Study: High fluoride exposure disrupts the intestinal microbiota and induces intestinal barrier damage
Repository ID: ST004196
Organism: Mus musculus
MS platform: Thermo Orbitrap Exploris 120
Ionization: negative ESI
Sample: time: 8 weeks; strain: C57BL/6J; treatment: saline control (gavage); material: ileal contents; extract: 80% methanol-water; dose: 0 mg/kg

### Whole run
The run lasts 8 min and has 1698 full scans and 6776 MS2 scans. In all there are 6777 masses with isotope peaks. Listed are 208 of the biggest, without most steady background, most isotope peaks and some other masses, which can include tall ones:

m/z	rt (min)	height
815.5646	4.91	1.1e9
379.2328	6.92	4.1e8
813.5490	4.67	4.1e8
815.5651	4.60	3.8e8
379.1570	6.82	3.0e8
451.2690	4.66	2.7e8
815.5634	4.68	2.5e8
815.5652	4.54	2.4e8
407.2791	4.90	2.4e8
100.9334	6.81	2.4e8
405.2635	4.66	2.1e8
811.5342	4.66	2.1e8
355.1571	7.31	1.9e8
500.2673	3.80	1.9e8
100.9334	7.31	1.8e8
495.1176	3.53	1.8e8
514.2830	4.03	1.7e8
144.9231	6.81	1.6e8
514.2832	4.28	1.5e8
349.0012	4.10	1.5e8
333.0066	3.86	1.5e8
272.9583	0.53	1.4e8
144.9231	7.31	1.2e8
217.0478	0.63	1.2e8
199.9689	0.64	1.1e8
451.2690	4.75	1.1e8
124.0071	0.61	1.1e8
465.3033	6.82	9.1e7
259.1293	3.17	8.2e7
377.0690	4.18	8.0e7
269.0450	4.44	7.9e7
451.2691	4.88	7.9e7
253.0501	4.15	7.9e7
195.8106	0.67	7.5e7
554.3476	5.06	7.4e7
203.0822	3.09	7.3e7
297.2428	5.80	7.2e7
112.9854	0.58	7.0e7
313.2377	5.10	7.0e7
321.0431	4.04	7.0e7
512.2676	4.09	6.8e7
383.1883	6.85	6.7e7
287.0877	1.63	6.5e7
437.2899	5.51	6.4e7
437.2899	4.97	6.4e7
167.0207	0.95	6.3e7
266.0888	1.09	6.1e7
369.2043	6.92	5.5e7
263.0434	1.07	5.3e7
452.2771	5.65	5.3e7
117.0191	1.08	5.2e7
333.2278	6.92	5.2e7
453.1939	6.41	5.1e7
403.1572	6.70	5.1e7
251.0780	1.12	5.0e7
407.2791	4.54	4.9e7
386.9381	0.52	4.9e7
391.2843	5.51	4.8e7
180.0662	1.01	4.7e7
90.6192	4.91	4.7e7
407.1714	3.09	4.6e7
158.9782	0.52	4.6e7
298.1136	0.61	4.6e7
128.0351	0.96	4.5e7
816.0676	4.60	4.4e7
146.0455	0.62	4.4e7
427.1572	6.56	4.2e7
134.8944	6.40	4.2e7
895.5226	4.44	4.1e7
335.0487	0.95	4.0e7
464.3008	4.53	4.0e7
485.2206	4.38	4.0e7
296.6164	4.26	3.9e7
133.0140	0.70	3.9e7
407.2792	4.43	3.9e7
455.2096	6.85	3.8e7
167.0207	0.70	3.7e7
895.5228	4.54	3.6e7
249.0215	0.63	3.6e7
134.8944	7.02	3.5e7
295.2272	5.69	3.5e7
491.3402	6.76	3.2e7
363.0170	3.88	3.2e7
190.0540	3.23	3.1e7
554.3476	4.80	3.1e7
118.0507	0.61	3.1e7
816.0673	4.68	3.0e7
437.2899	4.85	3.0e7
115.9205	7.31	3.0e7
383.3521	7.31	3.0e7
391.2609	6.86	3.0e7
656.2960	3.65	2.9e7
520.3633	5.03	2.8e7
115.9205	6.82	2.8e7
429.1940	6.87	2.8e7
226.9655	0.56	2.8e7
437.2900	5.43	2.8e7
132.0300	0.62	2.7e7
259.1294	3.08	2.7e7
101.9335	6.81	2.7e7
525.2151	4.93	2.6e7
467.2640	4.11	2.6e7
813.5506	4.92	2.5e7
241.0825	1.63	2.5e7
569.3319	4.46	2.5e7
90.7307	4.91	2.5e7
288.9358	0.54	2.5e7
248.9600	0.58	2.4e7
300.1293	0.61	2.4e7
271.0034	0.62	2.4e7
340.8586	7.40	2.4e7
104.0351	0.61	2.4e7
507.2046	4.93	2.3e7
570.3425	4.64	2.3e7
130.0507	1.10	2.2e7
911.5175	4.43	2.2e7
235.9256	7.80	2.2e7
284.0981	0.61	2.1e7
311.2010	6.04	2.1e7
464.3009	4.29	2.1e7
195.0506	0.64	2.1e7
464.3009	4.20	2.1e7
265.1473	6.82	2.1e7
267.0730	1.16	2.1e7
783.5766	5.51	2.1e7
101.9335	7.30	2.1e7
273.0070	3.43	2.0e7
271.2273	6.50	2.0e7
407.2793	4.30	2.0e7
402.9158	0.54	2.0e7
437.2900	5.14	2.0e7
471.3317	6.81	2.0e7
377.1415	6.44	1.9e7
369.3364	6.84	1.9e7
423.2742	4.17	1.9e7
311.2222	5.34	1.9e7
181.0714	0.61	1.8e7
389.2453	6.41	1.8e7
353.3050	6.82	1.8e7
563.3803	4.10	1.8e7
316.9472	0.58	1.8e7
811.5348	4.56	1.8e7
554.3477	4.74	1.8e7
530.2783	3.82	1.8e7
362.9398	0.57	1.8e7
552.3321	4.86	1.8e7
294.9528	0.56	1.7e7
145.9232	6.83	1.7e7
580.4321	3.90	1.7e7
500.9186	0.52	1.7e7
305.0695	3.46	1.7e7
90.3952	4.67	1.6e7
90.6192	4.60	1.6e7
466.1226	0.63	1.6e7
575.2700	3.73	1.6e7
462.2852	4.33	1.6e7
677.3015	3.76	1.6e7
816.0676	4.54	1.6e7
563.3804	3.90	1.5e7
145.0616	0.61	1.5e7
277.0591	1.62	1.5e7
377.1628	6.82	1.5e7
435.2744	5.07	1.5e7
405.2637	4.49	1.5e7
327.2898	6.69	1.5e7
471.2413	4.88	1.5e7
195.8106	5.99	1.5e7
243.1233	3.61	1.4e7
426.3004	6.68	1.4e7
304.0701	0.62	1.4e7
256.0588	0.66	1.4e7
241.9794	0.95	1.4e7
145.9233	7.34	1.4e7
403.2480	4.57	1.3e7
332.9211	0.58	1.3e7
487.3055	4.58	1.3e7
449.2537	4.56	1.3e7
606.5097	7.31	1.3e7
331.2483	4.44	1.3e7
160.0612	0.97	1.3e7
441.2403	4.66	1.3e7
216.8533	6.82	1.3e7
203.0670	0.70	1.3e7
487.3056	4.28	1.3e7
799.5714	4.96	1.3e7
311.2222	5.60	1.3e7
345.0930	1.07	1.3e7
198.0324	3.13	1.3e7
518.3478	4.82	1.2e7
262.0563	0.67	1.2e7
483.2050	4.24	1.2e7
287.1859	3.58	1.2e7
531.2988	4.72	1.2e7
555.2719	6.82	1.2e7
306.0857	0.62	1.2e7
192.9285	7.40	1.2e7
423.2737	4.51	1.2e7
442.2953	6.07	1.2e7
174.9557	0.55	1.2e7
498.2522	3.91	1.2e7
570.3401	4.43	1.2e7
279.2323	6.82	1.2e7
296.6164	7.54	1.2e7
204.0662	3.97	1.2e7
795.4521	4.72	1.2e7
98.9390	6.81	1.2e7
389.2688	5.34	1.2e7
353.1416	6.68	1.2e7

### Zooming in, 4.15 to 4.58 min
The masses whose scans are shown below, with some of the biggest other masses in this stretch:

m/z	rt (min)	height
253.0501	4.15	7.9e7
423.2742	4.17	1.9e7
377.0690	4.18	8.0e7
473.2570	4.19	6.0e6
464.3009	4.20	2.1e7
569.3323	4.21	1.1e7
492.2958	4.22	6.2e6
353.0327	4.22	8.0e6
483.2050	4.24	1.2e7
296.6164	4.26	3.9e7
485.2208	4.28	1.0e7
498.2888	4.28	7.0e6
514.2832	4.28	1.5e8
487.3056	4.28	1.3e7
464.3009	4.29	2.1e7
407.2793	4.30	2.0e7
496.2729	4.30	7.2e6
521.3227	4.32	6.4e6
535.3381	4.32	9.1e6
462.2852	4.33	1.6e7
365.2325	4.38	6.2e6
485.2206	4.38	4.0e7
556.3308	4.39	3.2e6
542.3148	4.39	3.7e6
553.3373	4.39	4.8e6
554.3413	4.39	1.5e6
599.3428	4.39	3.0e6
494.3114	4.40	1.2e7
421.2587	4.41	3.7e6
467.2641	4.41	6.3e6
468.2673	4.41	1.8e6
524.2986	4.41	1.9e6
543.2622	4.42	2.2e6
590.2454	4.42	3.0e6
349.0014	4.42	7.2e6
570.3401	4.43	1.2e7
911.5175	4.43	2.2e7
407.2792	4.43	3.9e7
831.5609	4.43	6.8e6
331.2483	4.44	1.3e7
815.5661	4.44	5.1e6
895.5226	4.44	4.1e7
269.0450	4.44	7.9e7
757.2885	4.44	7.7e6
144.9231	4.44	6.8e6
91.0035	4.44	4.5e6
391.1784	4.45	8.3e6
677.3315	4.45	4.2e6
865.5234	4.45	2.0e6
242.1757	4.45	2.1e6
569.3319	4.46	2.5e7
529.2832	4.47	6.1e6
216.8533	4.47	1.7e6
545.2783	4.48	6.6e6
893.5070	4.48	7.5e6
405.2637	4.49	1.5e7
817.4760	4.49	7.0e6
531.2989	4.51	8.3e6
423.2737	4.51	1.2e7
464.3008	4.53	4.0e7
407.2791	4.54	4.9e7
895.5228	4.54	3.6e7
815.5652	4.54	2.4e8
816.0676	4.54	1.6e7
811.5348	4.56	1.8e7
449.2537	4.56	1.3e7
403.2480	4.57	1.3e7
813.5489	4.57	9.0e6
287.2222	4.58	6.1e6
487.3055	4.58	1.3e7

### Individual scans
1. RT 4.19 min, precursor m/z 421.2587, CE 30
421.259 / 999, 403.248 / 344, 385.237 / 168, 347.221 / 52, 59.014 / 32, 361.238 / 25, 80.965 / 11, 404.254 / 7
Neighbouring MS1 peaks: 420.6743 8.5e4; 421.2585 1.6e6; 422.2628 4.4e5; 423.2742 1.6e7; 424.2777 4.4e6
Composition C24H37O6-; not identified further. Confidence 0.99.
Assigned peaks: 421.259 C24H37O6- precursor; 403.248 C24H35O5-; 385.237 C24H33O4-; 361.238 C22H33O4-; 59.014 C2H3O2-

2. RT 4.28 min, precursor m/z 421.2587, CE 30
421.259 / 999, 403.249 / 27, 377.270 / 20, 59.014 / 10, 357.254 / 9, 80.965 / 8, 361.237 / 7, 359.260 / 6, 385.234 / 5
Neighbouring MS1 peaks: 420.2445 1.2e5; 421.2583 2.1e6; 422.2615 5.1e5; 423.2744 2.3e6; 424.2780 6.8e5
Composition C24H37O6-; not identified further. Confidence 1.00.
Assigned peaks: 421.259 C24H37O6- precursor; 403.249 C24H35O5-; 377.270 C23H37O4-; 361.237 C22H33O4-; 59.014 C2H3O2-

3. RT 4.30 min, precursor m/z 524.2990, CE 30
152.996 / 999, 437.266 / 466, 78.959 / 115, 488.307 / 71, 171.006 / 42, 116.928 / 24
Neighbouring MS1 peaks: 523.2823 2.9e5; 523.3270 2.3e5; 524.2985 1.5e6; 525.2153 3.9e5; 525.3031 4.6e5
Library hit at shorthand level: LPS 18:0 | C24H48NO9P | [M-H]-. (lysophosphatidylserine).
Assigned peaks: 437.266 C21H42O7P-; 171.006 C3H8O6P-; 152.996 C3H6O5P-; 78.959 O3P-

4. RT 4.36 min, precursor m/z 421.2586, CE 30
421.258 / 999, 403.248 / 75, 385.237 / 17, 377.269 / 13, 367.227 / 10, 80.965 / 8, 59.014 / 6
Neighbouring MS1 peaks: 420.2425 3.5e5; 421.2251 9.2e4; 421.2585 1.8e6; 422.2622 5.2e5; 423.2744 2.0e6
Composition C24H37O6-; not identified further. Confidence 0.99.
Assigned peaks: 421.258 C24H37O6- precursor; 403.248 C24H35O5-; 385.237 C24H33O4-; 377.269 C23H37O4-; 367.227 C24H31O3-; 59.014 C2H3O2-

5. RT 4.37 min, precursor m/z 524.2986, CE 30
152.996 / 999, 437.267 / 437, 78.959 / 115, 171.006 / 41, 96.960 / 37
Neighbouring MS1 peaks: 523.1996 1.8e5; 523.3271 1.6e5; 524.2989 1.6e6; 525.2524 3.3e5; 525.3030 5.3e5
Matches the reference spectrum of LPS 18:0: C24H48NO9P, ion [M-H]-. (lysophosphatidylserine).
Assigned peaks: 437.267 C21H42O7P-; 171.006 C3H8O6P-; 152.996 C3H6O5P-; 78.959 O3P-

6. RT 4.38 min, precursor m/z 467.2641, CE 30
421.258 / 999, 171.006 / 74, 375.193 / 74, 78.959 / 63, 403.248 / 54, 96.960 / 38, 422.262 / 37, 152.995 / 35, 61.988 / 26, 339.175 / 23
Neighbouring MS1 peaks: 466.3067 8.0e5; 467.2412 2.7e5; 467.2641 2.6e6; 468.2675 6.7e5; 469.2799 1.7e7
Composition C25H39O8-; not identified further. Another ion of the same compound would help confirm this. Confidence 0.93.
Assigned peaks: 421.258 C24H37O6-; 403.248 C24H35O5-

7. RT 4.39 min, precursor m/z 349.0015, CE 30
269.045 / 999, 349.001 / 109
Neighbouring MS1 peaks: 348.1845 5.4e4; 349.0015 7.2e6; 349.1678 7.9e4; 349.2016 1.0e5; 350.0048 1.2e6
C15H9O8S-; most likely C15H10O8S as [M-H]-. No structure assigned. Confidence 0.96.
Assigned peaks: 349.001 C15H9O8S- precursor; 269.045 C15H9O5-

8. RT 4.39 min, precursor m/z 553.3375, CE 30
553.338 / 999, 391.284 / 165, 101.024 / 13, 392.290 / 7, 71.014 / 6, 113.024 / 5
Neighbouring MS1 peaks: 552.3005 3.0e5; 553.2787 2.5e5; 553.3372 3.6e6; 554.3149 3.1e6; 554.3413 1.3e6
C30H49O9-; most likely C30H50O9 as [M-H]-. No structure assigned. Confidence 0.99.
Ranked candidates for C30H50O9 [M-H]-: CC(CCC(=O)O)C1CCC2C3CC(OC4OC(CO)C(O)C(O)C4O)C4CC(O)CCC4(C)C3CCC12C, p=0.19; CC(CCC(=O)O)C1CCC2C3CCC4CC(OC5OC(CO)C(O)C(O)C5O)CCC4(C)C3CC(O)C12C, p=0.12; chenodeoxycholic acid-3-O-glucoside, CC(CCC(=O)O)C1CCC2C3C(O)CC4CC(OC5OC(CO)C(O)C(O)C5O)CCC4(C)C3CCC12C, p=0.04; other, p=0.65
Assigned peaks: 553.338 C30H49O9- precursor; 391.284 C24H39O4-; 101.024 C4H5O3-

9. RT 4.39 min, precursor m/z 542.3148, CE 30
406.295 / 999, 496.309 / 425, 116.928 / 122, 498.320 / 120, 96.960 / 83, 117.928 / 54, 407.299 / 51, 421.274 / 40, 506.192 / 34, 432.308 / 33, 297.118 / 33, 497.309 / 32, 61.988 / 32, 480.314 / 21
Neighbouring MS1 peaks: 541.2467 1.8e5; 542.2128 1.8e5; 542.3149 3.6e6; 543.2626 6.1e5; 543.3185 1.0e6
Composition C28H48NO7S-; not identified further. Confidence 0.95. Likely class: Steroids and steroid derivatives.
Assigned peaks: 496.309 C27H46NO5S-; 406.295 C24H40NO4-; 96.960 HO4S-

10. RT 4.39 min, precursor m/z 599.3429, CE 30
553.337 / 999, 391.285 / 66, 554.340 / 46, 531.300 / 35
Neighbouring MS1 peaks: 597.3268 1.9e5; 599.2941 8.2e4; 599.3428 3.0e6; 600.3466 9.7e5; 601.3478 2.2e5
Comes out with scan 8, and the two masses fit one molecule, C30H50O9, as [M-H]- there and [M+HCOO]- here. That would make the ion C31H51O11-.
Assigned peaks: 553.337 C30H49O9-; 391.285 C24H39O4-

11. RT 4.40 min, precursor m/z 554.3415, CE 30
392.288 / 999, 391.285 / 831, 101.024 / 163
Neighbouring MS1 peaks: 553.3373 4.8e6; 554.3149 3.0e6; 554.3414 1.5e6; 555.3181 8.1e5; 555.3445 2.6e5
Composition C30H49O9-; not identified further. What was isolated is the M+1 isotope of that ion. The spectrum may be mixed.

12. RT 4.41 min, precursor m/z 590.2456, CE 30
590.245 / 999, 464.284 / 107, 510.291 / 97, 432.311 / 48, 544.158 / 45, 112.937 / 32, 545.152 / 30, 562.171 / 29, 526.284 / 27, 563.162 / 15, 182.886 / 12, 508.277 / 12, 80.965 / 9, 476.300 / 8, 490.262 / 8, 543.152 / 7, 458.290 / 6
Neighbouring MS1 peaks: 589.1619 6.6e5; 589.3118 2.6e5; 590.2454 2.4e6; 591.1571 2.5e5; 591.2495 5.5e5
C27H44NO9S2-; most likely C27H45NO9S2 as [M-H]-. No structure assigned.

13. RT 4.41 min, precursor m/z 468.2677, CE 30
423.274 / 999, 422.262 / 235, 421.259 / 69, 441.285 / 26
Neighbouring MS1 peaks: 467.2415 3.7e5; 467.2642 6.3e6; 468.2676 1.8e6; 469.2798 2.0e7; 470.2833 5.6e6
Composition C25H39O8-; not identified further. Confidence 0.95. Likely class: Steroids and steroid derivatives. What was isolated is the M+1 isotope of that ion.

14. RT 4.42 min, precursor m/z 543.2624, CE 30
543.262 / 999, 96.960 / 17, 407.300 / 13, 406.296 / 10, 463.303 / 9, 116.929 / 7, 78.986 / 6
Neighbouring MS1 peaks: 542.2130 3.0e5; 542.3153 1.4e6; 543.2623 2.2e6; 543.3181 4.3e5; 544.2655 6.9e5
C27H43O9S-; most likely C27H44O9S as [M-H]-. No structure assigned.

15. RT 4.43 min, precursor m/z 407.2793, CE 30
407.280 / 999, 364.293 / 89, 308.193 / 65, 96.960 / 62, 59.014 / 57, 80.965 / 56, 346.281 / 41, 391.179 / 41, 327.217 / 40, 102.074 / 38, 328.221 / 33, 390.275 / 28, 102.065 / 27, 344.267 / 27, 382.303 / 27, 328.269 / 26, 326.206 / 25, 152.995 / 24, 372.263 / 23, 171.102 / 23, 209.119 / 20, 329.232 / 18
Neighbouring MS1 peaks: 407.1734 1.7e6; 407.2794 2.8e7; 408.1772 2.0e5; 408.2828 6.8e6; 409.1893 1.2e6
Composition C24H39O5-; not identified further. This scan alone may not settle the call.

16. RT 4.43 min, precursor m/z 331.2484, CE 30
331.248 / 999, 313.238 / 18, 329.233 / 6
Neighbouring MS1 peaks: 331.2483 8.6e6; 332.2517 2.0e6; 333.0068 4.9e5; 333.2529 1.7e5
C18H35O5-; most likely C18H36O5 as [M-H]-. No structure assigned. Confidence 1.00. Likely class: Fatty Acyls.
Ranked candidates for C18H36O5 [M-H]-: Isophloionolic acid, O=C(O)CCCCCCCC(O)C(O)CCCCCCCCO, p=0.14; O=C(O)CCCCCCCCC(O)C(O)CCCCCCCO (in silico), p=0.03; other, p=0.83
Assigned peaks: 331.248 C18H35O5- precursor; 313.238 C18H33O4-

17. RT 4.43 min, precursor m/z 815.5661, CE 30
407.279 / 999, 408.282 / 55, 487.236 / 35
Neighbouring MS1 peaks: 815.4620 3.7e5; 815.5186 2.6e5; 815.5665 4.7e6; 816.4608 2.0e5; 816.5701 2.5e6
Tentative composition C48H79O10-. Confidence 0.54.
Assigned peaks: 407.279 C24H39O5-

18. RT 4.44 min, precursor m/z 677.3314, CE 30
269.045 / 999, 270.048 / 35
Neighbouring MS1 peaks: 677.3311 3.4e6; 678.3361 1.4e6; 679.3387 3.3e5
Tentative composition C39H49O10-. Confidence 0.81.
Assigned peaks: 269.045 C15H9O5-

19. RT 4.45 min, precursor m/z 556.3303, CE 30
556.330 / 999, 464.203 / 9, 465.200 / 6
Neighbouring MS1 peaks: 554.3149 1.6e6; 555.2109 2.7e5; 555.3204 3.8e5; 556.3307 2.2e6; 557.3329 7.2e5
Tentative composition C29H50NO7S-. Another ion of the same compound would help confirm this.

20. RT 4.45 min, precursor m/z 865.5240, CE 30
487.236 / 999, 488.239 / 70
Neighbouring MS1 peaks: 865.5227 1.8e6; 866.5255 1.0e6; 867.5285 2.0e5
Tentative composition C48H78ClO11-. Another ion of the same compound would help confirm this.

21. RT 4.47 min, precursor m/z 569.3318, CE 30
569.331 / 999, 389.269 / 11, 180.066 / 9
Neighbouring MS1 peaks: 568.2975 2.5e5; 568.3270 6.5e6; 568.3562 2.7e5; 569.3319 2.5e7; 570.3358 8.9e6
C33H46NO7-; most likely C33H47NO7 as [M-H]-. No structure assigned. Confidence 0.76. Likely class: Steroids and steroid derivatives. What was isolated is the M+1 isotope of that ion.

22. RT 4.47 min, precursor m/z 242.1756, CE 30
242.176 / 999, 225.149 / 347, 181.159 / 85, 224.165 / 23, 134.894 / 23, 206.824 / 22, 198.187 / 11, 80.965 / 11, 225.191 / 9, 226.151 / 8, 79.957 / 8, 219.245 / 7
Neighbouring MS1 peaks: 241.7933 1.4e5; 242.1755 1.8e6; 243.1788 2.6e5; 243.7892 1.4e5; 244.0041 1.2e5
C13H24NO3-; most likely C13H25NO3 as [M-H]-. No structure assigned. Confidence 0.98. Likely class: Fatty Acyls.
Ranked candidates for C13H25NO3 [M-H]-: 13-amino-13-oxotridecanoic acid, NC(=O)CCCCCCCCCCCC(=O)O (in silico), p=0.17; other, p=0.83
Assigned peaks: 242.176 C13H24NO3- precursor; 225.149 C13H21O3-; 224.165 C13H22NO2-; 181.159 C12H21O-

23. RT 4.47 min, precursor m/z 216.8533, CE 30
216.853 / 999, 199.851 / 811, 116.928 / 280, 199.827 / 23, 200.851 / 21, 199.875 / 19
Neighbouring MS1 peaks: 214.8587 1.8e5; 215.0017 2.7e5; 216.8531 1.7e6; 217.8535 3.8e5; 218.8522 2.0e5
Reads as inorganic or metal-containing ion. Confidence 0.80.

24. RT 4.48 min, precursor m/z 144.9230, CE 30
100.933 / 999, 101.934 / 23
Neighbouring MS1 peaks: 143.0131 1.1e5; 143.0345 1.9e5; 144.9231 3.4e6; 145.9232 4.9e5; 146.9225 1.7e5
Reads as inorganic or metal-containing ion. This scan alone may not settle the call. Confidence 0.78.

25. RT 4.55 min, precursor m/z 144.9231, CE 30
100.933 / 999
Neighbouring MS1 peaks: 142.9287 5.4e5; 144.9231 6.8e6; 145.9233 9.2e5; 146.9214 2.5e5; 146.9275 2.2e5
Reads as inorganic or metal-containing ion. This scan alone may not settle the call. Confidence 0.77.

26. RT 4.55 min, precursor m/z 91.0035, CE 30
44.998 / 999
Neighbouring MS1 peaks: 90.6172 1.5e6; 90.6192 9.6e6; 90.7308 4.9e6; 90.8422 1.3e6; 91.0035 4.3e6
Composition C2H3O4-; not identified further. This scan alone may not settle the call. Confidence 0.92. The spectrum may be mixed.
Assigned peaks: 44.998 CHO2-

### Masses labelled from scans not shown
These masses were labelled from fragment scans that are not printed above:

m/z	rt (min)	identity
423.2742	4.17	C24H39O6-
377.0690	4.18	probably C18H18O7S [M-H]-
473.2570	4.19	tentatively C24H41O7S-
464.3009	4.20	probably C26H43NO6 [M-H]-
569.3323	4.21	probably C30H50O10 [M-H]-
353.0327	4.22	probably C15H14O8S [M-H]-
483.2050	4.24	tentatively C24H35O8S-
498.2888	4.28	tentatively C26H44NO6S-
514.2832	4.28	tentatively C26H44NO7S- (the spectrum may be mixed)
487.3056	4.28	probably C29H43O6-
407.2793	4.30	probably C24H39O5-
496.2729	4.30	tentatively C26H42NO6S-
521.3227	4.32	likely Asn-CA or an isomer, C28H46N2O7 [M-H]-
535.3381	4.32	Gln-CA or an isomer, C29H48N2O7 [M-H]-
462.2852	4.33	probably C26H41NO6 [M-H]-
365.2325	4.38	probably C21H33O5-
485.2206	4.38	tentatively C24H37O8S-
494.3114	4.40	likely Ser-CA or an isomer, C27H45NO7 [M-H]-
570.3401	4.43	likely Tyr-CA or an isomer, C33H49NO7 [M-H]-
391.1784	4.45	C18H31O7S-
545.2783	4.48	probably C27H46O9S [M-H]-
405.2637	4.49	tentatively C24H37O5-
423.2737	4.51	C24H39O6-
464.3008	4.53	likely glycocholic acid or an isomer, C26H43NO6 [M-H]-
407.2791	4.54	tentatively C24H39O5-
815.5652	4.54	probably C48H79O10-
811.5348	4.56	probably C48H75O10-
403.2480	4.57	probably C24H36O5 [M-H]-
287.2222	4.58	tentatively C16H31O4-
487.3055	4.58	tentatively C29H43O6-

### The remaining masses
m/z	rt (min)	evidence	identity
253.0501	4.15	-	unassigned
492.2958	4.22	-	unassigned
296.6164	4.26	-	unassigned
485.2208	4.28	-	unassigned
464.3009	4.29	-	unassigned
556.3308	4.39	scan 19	tentatively C29H50NO7S-
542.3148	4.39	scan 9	C28H48NO7S-
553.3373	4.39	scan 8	probably C30H50O9 [M-H]-
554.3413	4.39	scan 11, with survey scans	probably an isotope peak of 553.3373
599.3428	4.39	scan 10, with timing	probably [M+HCOO]- of the molecule that gives 553.3373 (C30H50O9)
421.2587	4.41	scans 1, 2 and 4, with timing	C24H37O6-, probably an in-source fragment of the molecule that gives 467.2641 (C25H39O8-)
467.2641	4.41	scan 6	probably C25H39O8-
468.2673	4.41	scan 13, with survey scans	probably an isotope peak of 467.2641
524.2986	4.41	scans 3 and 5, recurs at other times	putatively LPS 18:0, C24H48NO9P [M-H]- (perhaps background, or a peak's tail)
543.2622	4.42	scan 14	probably C27H44O9S [M-H]-
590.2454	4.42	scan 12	probably C27H45NO9S2 [M-H]-
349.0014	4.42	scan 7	probably C15H10O8S [M-H]-
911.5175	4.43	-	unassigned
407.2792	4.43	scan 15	probably C24H39O5-
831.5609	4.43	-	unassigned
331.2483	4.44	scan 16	probably C18H36O5 [M-H]-
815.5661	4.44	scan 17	tentatively C48H79O10-
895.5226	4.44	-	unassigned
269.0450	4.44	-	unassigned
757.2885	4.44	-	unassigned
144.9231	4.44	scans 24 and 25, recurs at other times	probably an inorganic or metal-containing ion (perhaps background, or a peak's tail)
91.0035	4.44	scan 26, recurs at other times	probably C2H3O4- (the spectrum may be mixed) (perhaps background, or a peak's tail)
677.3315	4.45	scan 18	tentatively C39H49O10-
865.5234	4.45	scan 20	tentatively C48H78ClO11-
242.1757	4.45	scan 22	probably C13H25NO3 [M-H]-
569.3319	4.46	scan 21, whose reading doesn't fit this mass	unassigned
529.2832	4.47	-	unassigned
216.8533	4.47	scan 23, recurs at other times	probably an inorganic or metal-containing ion (perhaps background, or a peak's tail)
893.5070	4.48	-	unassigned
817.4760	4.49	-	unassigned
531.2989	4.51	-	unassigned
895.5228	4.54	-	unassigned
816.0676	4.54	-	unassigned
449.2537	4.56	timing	probably [M+HCOO]- of the molecule that gives 403.2480 (C24H36O5)
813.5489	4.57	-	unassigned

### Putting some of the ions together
- At 4.39 min, 2 masses probably come from one molecule, C30H50O9: 553.3373 [M-H]- and 599.3428 [M+HCOO]-.
- At 4.57 min, 2 masses probably come from one molecule, C24H36O5: 403.2480 [M-H]- and 449.2537 [M+HCOO]-.